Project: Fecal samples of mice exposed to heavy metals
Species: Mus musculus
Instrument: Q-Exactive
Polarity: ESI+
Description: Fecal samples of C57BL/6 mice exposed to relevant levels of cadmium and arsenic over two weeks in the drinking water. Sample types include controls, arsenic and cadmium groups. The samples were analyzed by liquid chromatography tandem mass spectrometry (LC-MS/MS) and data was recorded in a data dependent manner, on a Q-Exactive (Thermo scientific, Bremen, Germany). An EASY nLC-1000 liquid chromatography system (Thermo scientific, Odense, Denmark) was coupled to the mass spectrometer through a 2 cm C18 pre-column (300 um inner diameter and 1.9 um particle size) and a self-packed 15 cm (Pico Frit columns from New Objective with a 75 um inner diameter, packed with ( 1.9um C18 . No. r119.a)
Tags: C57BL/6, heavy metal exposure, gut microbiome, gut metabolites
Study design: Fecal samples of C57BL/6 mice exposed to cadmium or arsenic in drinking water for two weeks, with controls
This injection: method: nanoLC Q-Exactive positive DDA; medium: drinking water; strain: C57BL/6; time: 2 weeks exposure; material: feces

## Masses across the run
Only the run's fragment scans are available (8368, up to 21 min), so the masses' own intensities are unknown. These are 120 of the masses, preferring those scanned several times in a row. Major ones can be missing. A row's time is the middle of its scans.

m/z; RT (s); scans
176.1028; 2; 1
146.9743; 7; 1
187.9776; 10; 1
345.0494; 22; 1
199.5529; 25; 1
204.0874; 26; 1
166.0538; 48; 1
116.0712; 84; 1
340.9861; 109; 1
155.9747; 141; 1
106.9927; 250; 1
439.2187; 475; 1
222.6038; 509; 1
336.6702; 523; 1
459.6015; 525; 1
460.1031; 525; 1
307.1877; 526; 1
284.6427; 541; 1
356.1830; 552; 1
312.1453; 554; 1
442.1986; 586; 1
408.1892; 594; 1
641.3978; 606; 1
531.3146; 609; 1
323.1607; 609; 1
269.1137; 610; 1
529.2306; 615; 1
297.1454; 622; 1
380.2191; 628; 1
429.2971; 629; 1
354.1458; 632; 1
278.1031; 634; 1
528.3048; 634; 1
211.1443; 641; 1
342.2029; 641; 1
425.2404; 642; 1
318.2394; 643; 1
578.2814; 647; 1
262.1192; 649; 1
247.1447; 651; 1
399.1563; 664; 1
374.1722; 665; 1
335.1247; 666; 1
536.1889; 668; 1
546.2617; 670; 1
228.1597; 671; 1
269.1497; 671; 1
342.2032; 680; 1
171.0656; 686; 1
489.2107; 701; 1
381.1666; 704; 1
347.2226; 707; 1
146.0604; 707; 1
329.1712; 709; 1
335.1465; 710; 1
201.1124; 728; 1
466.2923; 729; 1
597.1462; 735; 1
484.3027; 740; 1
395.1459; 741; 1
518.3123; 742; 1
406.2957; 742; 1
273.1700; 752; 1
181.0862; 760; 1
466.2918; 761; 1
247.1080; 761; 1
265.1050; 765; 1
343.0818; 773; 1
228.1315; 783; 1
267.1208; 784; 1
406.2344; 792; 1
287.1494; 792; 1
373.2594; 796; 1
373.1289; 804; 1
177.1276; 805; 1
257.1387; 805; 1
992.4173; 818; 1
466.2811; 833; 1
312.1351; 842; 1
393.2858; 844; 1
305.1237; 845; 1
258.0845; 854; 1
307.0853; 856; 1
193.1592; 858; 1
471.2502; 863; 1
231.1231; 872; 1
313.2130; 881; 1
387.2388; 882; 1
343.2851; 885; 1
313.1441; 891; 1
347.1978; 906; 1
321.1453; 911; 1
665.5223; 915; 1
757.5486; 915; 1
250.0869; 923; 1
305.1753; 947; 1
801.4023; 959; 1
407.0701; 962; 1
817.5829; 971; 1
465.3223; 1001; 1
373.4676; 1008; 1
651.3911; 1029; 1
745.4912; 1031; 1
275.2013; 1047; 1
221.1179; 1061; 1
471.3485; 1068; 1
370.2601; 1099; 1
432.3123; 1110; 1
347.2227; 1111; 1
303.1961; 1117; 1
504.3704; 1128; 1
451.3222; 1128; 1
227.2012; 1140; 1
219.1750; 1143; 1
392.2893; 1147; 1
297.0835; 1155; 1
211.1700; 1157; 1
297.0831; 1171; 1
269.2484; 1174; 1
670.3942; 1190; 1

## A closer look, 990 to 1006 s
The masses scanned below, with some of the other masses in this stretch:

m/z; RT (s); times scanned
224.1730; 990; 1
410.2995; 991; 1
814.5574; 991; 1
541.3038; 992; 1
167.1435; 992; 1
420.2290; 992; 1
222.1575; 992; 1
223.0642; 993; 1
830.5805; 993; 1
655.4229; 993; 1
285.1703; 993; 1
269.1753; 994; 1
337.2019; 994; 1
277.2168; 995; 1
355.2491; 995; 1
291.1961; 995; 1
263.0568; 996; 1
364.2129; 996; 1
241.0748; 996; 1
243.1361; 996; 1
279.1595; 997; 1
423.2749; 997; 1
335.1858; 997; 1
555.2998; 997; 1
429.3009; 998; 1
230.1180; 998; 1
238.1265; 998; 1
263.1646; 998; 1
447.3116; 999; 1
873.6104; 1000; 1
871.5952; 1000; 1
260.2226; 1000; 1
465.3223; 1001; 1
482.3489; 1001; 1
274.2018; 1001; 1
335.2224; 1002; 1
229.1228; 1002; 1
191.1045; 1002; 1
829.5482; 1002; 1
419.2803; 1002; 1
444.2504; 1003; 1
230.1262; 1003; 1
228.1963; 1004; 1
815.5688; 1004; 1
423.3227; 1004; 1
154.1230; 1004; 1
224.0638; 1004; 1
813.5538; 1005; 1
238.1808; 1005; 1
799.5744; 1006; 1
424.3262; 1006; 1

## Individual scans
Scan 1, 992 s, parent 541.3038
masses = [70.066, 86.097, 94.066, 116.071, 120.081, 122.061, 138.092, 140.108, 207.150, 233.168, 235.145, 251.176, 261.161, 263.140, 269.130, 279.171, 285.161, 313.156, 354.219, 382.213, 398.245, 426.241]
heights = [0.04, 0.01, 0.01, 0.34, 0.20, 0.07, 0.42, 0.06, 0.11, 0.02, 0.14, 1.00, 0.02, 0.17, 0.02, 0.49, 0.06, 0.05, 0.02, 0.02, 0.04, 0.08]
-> Ion C29H41N4O6+, likely [M+H]+ of C29H40N4O6; structure open.
Assigned peaks:
  426.241: C24H32N3O4+
  313.156: C18H21N2O3+
  285.161: C17H21N2O2+
  279.171: C15H23N2O3+
  263.140: C14H19N2O3+
  251.176: C14H23N2O2+
  235.145: C13H19N2O2+
  207.150: C12H19N2O+
  140.108: C8H14NO+
  138.092: C8H12NO+
  122.061: C7H8NO+
  120.081: C8H10N+
  116.071: C5H10NO2+
  70.066: C4H8N+

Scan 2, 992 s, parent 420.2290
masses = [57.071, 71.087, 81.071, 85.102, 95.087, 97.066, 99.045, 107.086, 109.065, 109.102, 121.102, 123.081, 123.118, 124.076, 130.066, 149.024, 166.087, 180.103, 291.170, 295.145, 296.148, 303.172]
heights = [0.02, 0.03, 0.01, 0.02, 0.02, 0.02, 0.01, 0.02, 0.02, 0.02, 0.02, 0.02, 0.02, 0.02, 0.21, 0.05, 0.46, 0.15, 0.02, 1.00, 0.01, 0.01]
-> Ion formula probably C25H30N3O3+.
Assigned peaks:
  295.145: C18H19N2O2+
  180.103: C10H14NO2+
  166.087: C9H12NO2+
  149.024: C8H5O3+
  130.066: C9H8N+

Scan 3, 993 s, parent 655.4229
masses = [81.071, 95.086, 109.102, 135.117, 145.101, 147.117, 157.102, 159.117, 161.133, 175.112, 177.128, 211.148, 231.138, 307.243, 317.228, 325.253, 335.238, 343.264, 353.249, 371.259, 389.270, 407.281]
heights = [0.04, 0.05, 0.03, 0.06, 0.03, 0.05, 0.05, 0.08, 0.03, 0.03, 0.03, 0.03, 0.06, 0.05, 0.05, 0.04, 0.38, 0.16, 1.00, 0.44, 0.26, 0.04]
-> Candidate ion formulas, none certain: C39H59O8+ 0.68. If right, neutral C39H58O8, [M+H]+. If C39H59O8+: fragments: 389.270 C24H37O4+, 371.259 C24H35O3+, 353.249 C24H33O2+, 343.264 C23H35O2+, 335.238 C24H31O+, 317.228 C24H29+, 307.243 C23H31+, 231.138 C15H19O2+, 159.117 C12H15+, 157.102 C12H13+, 147.117 C11H15+, 135.117 C10H15+, 95.086 C7H11+, 81.071 C6H9+. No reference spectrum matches.

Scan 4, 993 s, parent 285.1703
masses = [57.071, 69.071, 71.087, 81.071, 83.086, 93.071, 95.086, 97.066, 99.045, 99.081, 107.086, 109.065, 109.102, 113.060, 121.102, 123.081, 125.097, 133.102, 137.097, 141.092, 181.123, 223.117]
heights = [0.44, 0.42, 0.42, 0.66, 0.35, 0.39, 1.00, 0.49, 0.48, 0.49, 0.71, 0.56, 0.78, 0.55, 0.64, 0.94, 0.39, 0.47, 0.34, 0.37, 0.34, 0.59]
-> Ion C15H25O5+, likely [M+H]+ of C15H24O5; structure open.
Assigned peaks:
  181.123: C11H17O2+
  141.092: C8H13O2+
  137.097: C9H13O+
  133.102: C10H13+
  125.097: C8H13O+
  123.081: C8H11O+
  121.102: C9H13+
  113.060: C6H9O2+
  109.102: C8H13+
  109.065: C7H9O+
  107.086: C8H11+
  99.081: C6H11O+
  99.045: C5H7O2+
  97.066: C6H9O+
  95.086: C7H11+
  93.071: C7H9+
  83.086: C6H11+
  81.071: C6H9+
  71.087: C5H11+
  69.071: C5H9+
  57.071: C4H9+
Chance of each structure for C15H24O5 [M+H]+:
  Dihydroartemisinin, CC1CCC2C(C)C(O)OC3OC4(C)CCC1C32OO4 0.11
  CC1CCC2C(C)CCC3C(C)C(=O)OC(O1)C23OO 0.11
  CC1CCC2C(C)C(O)OC3OCC4(C)CC1C32OO4 0.08
  CC1C(O)OC2OC3(C)CCC4(C)CCCC1C24OO3 0.05
  CC1CCC2C(C)(O)COC3OC4(C)CCC1C32OO4 0.04
  something else 0.61

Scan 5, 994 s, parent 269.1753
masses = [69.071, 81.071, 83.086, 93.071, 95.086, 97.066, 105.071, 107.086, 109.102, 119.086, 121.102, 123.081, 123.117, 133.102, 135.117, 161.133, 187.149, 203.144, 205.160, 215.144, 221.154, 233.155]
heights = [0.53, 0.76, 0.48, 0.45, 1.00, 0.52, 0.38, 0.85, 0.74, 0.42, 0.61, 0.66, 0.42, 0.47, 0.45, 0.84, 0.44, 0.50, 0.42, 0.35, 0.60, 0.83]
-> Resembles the [M+H]+ spectrum of Nephrosteranic acid (CCCCCCCCCCCC1OC(=O)C(C)C1C(=O)O, m/z 299.2217); the precursor differs by -C2H6. Ion C15H25O4+, neutral C15H24O4. The scaffold is a hypothesis.
Assigned peaks:
  233.155: C15H21O2+
  205.160: C14H21O+
  187.149: C14H19+
  161.133: C12H17+
  135.117: C10H15+
  133.102: C10H13+
  123.117: C9H15+
  123.081: C8H11O+
  121.102: C9H13+
  119.086: C9H11+
  109.102: C8H13+
  107.086: C8H11+
  105.071: C8H9+
  97.066: C6H9O+
  95.086: C7H11+
  93.071: C7H9+
  83.086: C6H11+
  81.071: C6H9+
  69.071: C5H9+

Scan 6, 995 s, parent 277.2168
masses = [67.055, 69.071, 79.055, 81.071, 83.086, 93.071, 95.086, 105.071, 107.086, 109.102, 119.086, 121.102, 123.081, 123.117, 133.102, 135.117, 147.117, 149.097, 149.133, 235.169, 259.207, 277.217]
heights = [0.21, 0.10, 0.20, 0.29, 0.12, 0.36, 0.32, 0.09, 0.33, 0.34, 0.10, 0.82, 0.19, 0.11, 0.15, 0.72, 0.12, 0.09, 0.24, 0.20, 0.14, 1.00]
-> Ion formula C18H29O2+; adduct and structure open. Likely class: Fatty Acyls.
Assigned peaks:
  277.217: C18H29O2+ (precursor)
  259.207: C18H27O+
  235.169: C15H23O2+
  149.133: C11H17+
  149.097: C10H13O+
  147.117: C11H15+
  135.117: C10H15+
  133.102: C10H13+
  123.117: C9H15+
  123.081: C8H11O+
  121.102: C9H13+
  119.086: C9H11+
  109.102: C8H13+
  107.086: C8H11+
  105.071: C8H9+
  95.086: C7H11+
  93.071: C7H9+
  83.086: C6H11+
  81.071: C6H9+
  79.055: C6H7+
  69.071: C5H9+
  67.055: C5H7+

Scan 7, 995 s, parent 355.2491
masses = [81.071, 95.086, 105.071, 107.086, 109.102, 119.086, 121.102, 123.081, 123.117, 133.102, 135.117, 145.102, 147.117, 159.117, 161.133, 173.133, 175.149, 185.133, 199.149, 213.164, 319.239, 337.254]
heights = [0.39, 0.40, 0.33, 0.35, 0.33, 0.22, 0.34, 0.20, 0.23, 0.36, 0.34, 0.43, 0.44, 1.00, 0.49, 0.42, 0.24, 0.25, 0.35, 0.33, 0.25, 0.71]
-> Ion C20H35O5+, likely [M+H]+ of C20H34O5; structure open.
Assigned peaks:
  185.133: C14H17+
  175.149: C13H19+
  173.133: C13H17+
  161.133: C12H17+
  159.117: C12H15+
  147.117: C11H15+
  145.102: C11H13+
  135.117: C10H15+
  133.102: C10H13+
  123.117: C9H15+
  123.081: C8H11O+
  121.102: C9H13+
  119.086: C9H11+
  109.102: C8H13+
  107.086: C8H11+
  105.071: C8H9+
  95.086: C7H11+
  81.071: C6H9+

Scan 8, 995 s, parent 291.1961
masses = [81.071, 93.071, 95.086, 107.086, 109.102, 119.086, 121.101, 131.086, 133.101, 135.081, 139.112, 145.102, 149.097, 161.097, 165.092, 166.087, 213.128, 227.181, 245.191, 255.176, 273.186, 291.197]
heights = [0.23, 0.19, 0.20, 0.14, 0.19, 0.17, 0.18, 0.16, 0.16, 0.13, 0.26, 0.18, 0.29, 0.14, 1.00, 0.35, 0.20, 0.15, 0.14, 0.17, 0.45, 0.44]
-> Ion formula C18H27O3+; adduct and structure open.
Assigned peaks:
  291.197: C18H27O3+ (precursor)
  273.186: C18H25O2+
  255.176: C18H23O+
  245.191: C17H25O+
  227.181: C17H23+
  213.128: C15H17O+
  165.092: C10H13O2+
  161.097: C11H13O+
  149.097: C10H13O+
  145.102: C11H13+
  139.112: C9H15O+
  135.081: C9H11O+
  133.101: C10H13+
  131.086: C10H11+
  121.101: C9H13+
  119.086: C9H11+
  109.102: C8H13+
  107.086: C8H11+
  95.086: C7H11+
  93.071: C7H9+
  81.071: C6H9+

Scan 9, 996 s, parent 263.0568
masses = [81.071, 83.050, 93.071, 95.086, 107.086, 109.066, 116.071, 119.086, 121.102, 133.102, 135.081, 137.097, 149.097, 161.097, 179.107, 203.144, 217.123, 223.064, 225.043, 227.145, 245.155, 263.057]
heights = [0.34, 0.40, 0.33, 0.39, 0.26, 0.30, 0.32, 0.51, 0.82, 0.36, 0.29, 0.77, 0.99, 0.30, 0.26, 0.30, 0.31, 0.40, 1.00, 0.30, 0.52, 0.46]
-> Low-mass fragments fit 135.081 C9H11O+, 119.086 C9H11+, 116.071 C5H10NO2+, 109.066 C7H9O+, 107.086 C8H11+, 93.071 C7H9+, 83.050 C5H7O+. No confident formula. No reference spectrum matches.

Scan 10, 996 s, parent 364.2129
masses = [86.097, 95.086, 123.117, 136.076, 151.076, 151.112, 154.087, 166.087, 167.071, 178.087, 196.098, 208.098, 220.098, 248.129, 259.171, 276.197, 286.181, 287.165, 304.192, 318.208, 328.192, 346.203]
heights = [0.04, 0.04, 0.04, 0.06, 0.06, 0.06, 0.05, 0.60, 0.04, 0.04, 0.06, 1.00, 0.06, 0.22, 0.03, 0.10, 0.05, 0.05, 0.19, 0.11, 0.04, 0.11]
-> Ion C20H30NO5+, likely [M+H]+ of C20H29NO5; structure open.
Assigned peaks:
  346.203: C20H28NO4+
  328.192: C20H26NO3+
  318.208: C19H28NO3+
  304.192: C18H26NO3+
  287.165: C18H23O3+
  286.181: C18H24NO2+
  276.197: C17H26NO2+
  248.129: C14H18NO3+
  220.098: C12H14NO3+
  208.098: C11H14NO3+
  196.098: C10H14NO3+
  178.087: C10H12NO2+
  167.071: C9H11O3+
  166.087: C9H12NO2+
  154.087: C8H12NO2+
  151.112: C10H15O+
  151.076: C9H11O2+
  136.076: C8H10NO+
  123.117: C9H15+

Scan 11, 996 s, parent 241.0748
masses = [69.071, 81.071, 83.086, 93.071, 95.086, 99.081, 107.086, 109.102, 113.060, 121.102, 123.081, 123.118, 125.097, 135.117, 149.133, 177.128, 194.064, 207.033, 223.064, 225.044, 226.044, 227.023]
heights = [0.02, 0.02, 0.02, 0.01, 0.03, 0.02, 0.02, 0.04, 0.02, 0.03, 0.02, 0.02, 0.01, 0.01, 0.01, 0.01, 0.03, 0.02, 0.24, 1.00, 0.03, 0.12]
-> Reads as siloxane background ion.

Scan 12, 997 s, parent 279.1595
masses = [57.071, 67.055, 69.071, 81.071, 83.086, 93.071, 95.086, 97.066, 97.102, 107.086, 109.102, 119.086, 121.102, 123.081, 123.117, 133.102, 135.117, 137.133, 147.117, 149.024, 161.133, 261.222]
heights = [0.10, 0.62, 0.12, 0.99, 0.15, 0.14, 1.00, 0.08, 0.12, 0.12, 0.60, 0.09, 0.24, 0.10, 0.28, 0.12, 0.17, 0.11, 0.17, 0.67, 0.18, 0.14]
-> Ion C16H23O4+, likely [M+H]+ of C16H22O4; structure open.
Assigned peaks:
  161.133: C12H17+
  149.024: C8H5O3+
  147.117: C11H15+
  137.133: C10H17+
  135.117: C10H15+
  133.102: C10H13+
  123.117: C9H15+
  123.081: C8H11O+
  121.102: C9H13+
  119.086: C9H11+
  109.102: C8H13+
  107.086: C8H11+
  97.102: C7H13+
  97.066: C6H9O+
  95.086: C7H11+
  93.071: C7H9+
  83.086: C6H11+
  81.071: C6H9+
  69.071: C5H9+
  67.055: C5H7+
  57.071: C4H9+

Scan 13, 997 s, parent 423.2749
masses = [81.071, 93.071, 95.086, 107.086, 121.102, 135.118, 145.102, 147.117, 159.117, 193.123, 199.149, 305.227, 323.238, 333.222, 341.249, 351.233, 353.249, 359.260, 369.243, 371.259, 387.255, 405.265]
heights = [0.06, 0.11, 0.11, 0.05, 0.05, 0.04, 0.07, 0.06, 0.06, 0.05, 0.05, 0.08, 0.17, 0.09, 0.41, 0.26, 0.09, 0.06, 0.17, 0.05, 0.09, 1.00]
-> Ion C24H39O6+, likely [M+H]+ of C24H38O6; structure open.
Assigned peaks:
  405.265: C24H37O5+
  387.255: C24H35O4+
  369.243: C24H33O3+
  359.260: C23H35O3+
  351.233: C24H31O2+
  341.249: C23H33O2+
  333.222: C24H29O+
  323.238: C23H31O+
  305.227: C23H29+
  199.149: C15H19+
  193.123: C12H17O2+
  159.117: C12H15+
  147.117: C11H15+
  145.102: C11H13+
  135.118: C10H15+
  121.102: C9H13+
  107.086: C8H11+
  95.086: C7H11+
  93.071: C7H9+
  81.071: C6H9+

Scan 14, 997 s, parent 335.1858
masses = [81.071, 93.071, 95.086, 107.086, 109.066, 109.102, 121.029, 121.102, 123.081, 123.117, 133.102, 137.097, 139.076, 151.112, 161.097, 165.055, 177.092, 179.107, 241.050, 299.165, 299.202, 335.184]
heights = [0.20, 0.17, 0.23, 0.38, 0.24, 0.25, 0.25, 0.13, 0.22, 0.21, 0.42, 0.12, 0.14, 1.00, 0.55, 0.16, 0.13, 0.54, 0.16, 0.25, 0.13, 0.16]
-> Ion formula C19H27O5+; adduct and structure open.
Assigned peaks:
  335.184: C19H27O5+ (precursor)
  299.165: C19H23O3+
  179.107: C11H15O2+
  177.092: C11H13O2+
  165.055: C9H9O3+
  161.097: C11H13O+
  151.112: C10H15O+
  139.076: C8H11O2+
  137.097: C9H13O+
  133.102: C10H13+
  123.117: C9H15+
  123.081: C8H11O+
  121.102: C9H13+
  121.029: C7H5O2+
  109.102: C8H13+
  109.066: C7H9O+
  107.086: C8H11+
  95.086: C7H11+
  93.071: C7H9+
  81.071: C6H9+

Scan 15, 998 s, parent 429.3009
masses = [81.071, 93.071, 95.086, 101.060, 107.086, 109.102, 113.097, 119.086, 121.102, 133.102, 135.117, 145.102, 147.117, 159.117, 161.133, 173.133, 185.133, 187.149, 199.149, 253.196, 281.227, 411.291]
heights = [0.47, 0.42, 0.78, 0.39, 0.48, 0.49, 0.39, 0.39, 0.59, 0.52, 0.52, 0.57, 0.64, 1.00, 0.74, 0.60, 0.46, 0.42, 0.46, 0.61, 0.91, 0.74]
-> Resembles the [M+H-2H2O]+ spectrum of Muricholic acid (CC(CCC(=O)O)C1CCC2C3C(O)C(O)C4CC(O)CCC4(C)C3CCC12C, m/z 373.2737); the precursor differs by +C3H4O. That gives C27H41O4+. The formula is firmer than the structure.
Assigned peaks:
  411.291: C27H39O3+
  199.149: C15H19+
  187.149: C14H19+
  185.133: C14H17+
  173.133: C13H17+
  161.133: C12H17+
  159.117: C12H15+
  147.117: C11H15+
  145.102: C11H13+
  135.117: C10H15+
  133.102: C10H13+
  121.102: C9H13+
  119.086: C9H11+
  109.102: C8H13+
  107.086: C8H11+
  95.086: C7H11+

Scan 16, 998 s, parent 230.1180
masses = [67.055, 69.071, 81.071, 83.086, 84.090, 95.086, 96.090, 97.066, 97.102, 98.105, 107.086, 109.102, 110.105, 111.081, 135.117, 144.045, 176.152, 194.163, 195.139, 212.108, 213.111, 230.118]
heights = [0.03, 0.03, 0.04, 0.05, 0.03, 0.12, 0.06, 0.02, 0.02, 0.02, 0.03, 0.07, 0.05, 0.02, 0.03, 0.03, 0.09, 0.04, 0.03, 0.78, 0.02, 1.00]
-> Ion C14H16NO2+, likely [M+H]+ of C14H15NO2; structure open.
Assigned peaks:
  230.118: C14H16NO2+ (precursor)
  212.108: C14H14NO+
  109.102: C8H13+
  95.086: C7H11+
  83.086: C6H11+
  81.071: C6H9+

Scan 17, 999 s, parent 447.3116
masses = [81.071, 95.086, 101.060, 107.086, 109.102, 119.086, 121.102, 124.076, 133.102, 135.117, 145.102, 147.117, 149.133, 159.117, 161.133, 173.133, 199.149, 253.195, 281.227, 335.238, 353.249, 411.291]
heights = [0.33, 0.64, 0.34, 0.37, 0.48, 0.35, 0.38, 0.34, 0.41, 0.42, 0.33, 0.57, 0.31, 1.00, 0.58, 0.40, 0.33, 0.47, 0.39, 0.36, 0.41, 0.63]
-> Level 3: related to the [M+H-H2O]+ ion of cholic acid, CC(CCC(=O)O)C1CCC2C3C(O)CC4CC(O)CCC4(C)C3CC(O)C12C, with +C3H4O (+56.0262 Da). That gives C27H43O5+. Treat the relationship as a lead only.
Assigned peaks:
  411.291: C27H39O3+
  199.149: C15H19+
  173.133: C13H17+
  161.133: C12H17+
  159.117: C12H15+
  149.133: C11H17+
  147.117: C11H15+
  145.102: C11H13+
  135.117: C10H15+
  133.102: C10H13+
  121.102: C9H13+
  119.086: C9H11+
  109.102: C8H13+
  107.086: C8H11+
  101.060: C5H9O2+
  95.086: C7H11+
  81.071: C6H9+

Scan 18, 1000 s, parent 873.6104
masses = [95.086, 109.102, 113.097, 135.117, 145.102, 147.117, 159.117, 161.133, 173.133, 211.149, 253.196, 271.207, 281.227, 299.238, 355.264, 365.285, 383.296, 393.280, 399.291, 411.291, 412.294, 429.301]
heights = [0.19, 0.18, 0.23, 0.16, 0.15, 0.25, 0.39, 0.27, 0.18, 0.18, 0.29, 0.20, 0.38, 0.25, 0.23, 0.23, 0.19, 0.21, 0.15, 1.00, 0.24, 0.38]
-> Low-mass fragments fit 173.133 C13H17+, 161.133 C12H17+, 159.117 C12H15+, 147.117 C11H15+, 145.102 C11H13+, 135.117 C10H15+, 113.097 C7H13O+, 109.102 C8H13+, 95.086 C7H11+. No confident formula. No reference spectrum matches.

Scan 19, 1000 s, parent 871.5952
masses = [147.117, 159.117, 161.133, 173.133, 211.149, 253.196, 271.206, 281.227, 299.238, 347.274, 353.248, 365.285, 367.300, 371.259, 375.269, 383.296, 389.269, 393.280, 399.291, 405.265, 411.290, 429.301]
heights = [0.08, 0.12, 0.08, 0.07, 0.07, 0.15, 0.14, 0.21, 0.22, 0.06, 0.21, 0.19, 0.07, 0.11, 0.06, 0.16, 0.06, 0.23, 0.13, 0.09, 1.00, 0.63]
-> Low-mass fragments fit 173.133 C13H17+, 161.133 C12H17+, 159.117 C12H15+, 147.117 C11H15+. No confident formula. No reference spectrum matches.

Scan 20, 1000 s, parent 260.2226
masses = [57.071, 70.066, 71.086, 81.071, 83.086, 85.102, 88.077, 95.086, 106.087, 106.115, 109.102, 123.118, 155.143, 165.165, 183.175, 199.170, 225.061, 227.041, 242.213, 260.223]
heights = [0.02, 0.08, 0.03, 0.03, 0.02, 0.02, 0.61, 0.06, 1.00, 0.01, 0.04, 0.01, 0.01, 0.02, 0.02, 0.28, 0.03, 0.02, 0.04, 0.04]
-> Likely N,N-bis(2-hydroxyethyl)decanamide, CCCCCCCCCC(=O)N(CCO)CCO (C14H29NO3, [M+H]+). Likely class: Fatty Acyls.
Assigned peaks:
  260.223: C14H30NO3+ (precursor)
  199.170: C12H23O2+
  109.102: C8H13+
  106.087: C4H12NO2+ from *N(CCO)CCO
  95.086: C7H11+
  88.077: C4H10NO+
  70.066: C4H8N+
Chance of each structure for C14H29NO3 [M+H]+:
  N,N-bis(2-hydroxyethyl)decanamide, CCCCCCCCCC(=O)N(CCO)CCO 0.77
  something else 0.23

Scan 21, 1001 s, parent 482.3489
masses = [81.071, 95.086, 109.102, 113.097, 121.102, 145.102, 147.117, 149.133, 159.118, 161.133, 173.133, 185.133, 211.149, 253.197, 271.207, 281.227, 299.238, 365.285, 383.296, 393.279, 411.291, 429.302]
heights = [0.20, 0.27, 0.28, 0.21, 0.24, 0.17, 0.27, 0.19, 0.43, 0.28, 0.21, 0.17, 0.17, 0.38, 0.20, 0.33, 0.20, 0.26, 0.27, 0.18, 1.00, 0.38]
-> Ion C27H48NO6+, likely [M+NH4]+ of C27H44O6; structure open. Likely class: Steroids and steroid derivatives.
Assigned peaks:
  429.302: C27H41O4+
  411.291: C27H39O3+
  383.296: C26H39O2+
  365.285: C26H37O+
  253.197: C19H25+
  211.149: C16H19+
  185.133: C14H17+
  173.133: C13H17+
  161.133: C12H17+
  159.118: C12H15+
  149.133: C11H17+
  147.117: C11H15+
  145.102: C11H13+
  121.102: C9H13+
  113.097: C7H13O+
  109.102: C8H13+
  95.086: C7H11+
  81.071: C6H9+

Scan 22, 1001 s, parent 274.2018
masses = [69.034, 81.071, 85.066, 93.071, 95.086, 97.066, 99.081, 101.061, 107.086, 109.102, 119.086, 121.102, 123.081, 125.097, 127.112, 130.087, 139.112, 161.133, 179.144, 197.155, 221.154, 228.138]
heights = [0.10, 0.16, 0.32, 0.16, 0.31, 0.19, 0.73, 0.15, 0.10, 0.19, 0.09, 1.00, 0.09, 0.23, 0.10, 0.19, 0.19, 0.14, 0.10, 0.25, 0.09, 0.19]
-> Ion C14H28NO4+, likely [M+NH4]+ of C14H24O4; structure open.
Assigned peaks:
  221.154: C14H21O2+
  197.155: C12H21O2+
  179.144: C12H19O+
  161.133: C12H17+
  139.112: C9H15O+
  127.112: C8H15O+
  125.097: C8H13O+
  123.081: C8H11O+
  121.102: C9H13+
  119.086: C9H11+
  109.102: C8H13+
  107.086: C8H11+
  101.061: C5H9O2+
  99.081: C6H11O+
  97.066: C6H9O+
  95.086: C7H11+
  93.071: C7H9+
  85.066: C5H9O+
  81.071: C6H9+
  69.034: C4H5O+

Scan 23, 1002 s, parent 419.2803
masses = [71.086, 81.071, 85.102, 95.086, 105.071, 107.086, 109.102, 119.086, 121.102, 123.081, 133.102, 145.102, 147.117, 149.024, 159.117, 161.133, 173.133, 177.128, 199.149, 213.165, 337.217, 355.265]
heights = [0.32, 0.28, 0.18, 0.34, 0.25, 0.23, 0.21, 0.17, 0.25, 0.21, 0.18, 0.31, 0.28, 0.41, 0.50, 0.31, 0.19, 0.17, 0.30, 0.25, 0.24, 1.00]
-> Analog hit: Muricholic acid | CC(CCC(=O)O)C1CCC2C3C(O)C(O)C4CC(O)CCC4(C)C3CCC12C | [M+H-2H2O]+ | delta +46.0055 | +CH2O2. Ion formula C25H39O5+. Treat the relationship as a lead only.
Assigned peaks:
  355.265: C24H35O2+
  213.165: C16H21+
  199.149: C15H19+
  177.128: C12H17O+
  173.133: C13H17+
  161.133: C12H17+
  159.117: C12H15+
  147.117: C11H15+
  145.102: C11H13+
  133.102: C10H13+
  123.081: C8H11O+
  121.102: C9H13+
  119.086: C9H11+
  109.102: C8H13+
  107.086: C8H11+
  105.071: C8H9+
  95.086: C7H11+
  81.071: C6H9+

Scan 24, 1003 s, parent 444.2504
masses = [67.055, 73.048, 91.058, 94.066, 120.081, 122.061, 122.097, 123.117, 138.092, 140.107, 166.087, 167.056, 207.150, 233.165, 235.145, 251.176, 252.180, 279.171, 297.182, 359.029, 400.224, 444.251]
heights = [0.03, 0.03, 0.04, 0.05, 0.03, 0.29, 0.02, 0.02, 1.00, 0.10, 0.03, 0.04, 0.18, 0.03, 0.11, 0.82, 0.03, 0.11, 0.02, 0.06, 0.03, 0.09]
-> Low-mass fragments fit 122.061 C7H8NO+, 94.066 C6H8N+. Candidate ion formulas, none certain: C24H34N3O5+ 0.40. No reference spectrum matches.

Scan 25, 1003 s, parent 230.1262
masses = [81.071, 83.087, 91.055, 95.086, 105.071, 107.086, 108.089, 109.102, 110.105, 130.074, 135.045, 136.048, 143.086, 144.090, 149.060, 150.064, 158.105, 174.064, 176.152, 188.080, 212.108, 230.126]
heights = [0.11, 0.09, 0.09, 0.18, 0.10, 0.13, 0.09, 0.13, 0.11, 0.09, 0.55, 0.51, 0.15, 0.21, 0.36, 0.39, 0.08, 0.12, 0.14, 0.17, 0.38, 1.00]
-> Ion formula C15H17O2+; adduct and structure open. What was isolated is the M+1 isotope of that ion.

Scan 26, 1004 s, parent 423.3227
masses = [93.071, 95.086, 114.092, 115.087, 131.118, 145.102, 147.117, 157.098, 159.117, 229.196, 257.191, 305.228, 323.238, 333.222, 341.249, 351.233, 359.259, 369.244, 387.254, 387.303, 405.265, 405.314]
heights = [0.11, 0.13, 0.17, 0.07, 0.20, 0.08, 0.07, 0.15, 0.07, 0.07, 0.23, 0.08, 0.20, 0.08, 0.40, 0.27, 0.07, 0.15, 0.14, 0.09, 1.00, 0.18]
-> Mass differences fit H2O to 405.314. Low-mass fragments fit 159.117 C12H15+, 147.117 C11H15+, 145.102 C11H13+, 115.087 C5H11N2O+, 114.092 C6H12NO+, 95.086 C7H11+, 93.071 C7H9+. No confident formula. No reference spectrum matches.

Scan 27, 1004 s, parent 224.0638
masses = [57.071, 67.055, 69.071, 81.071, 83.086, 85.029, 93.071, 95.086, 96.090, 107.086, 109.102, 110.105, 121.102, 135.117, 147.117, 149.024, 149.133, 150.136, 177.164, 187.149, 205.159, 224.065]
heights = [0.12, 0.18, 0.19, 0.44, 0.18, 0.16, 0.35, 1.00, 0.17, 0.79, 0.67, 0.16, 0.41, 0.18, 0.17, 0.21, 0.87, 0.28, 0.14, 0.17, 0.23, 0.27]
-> Low-mass fragments fit 85.029 C4H5O2+. No confident formula. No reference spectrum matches.

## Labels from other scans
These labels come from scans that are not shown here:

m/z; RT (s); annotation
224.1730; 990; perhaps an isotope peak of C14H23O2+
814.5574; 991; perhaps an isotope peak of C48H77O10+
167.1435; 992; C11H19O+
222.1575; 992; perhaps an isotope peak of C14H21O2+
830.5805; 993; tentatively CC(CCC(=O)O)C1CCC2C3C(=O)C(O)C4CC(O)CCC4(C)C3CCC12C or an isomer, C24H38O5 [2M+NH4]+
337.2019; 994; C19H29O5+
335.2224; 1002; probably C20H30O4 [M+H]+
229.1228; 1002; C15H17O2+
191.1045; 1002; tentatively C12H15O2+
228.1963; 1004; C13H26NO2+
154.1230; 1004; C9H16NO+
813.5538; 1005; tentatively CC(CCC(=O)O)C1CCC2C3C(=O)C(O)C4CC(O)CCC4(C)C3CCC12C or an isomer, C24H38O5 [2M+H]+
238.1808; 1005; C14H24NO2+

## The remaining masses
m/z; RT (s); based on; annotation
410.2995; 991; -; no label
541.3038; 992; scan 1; probably C29H40N4O6 [M+H]+
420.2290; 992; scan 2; tentatively C25H30N3O3+
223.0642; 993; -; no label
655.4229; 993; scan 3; no label
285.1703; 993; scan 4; probably C15H24O5 [M+H]+
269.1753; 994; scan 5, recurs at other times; probably C15H24O4 [M+H]+ (perhaps background, or a peak's tail)
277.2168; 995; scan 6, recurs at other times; C18H29O2+ (perhaps background, or a peak's tail)
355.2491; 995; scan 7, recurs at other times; probably C20H34O5 [M+H]+ (perhaps background, or a peak's tail)
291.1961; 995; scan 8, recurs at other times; C18H27O3+ (perhaps background, or a peak's tail)
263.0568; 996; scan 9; no label
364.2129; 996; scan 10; probably C20H29NO5 [M+H]+
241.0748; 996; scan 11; probably a siloxane background ion
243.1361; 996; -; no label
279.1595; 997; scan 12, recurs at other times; probably C16H22O4 [M+H]+ (perhaps background, or a peak's tail)
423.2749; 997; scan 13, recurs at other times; probably C24H38O6 [M+H]+ (perhaps background, or a peak's tail)
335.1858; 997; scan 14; C19H27O5+
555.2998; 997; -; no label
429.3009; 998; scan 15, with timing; probably [M+H-2H2O]+ of the molecule that gives 482.3489 (C27H44O6)
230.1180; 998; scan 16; probably C14H15NO2 [M+H]+
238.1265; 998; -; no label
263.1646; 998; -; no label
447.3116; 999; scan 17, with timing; probably [M+H-H2O]+ of the molecule that gives 482.3489 (C27H44O6)
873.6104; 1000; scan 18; no label
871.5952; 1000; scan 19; no label
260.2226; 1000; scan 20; likely N,N-bis(2-hydroxyethyl)decanamide, C14H29NO3 [M+H]+, usually a lab contaminant
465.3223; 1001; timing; probably [M+H]+ of the molecule that gives 482.3489 (C27H44O6)
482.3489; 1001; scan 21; probably C27H44O6 [M+NH4]+
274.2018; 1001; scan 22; probably C14H24O4 [M+NH4]+
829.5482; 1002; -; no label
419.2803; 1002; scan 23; C25H39O5+
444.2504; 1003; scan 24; no label
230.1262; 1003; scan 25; perhaps an isotope peak of C15H17O2+
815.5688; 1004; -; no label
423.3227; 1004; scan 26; no label
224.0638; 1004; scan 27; no label
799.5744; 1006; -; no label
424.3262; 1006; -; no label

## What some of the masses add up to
- At 1001 s, 4 masses probably come from one molecule, C27H44O6: 482.3489 [M+NH4]+, 465.3223 [M+H]+, 447.3116 [M+H-H2O]+ and 429.3009 [M+H-2H2O]+.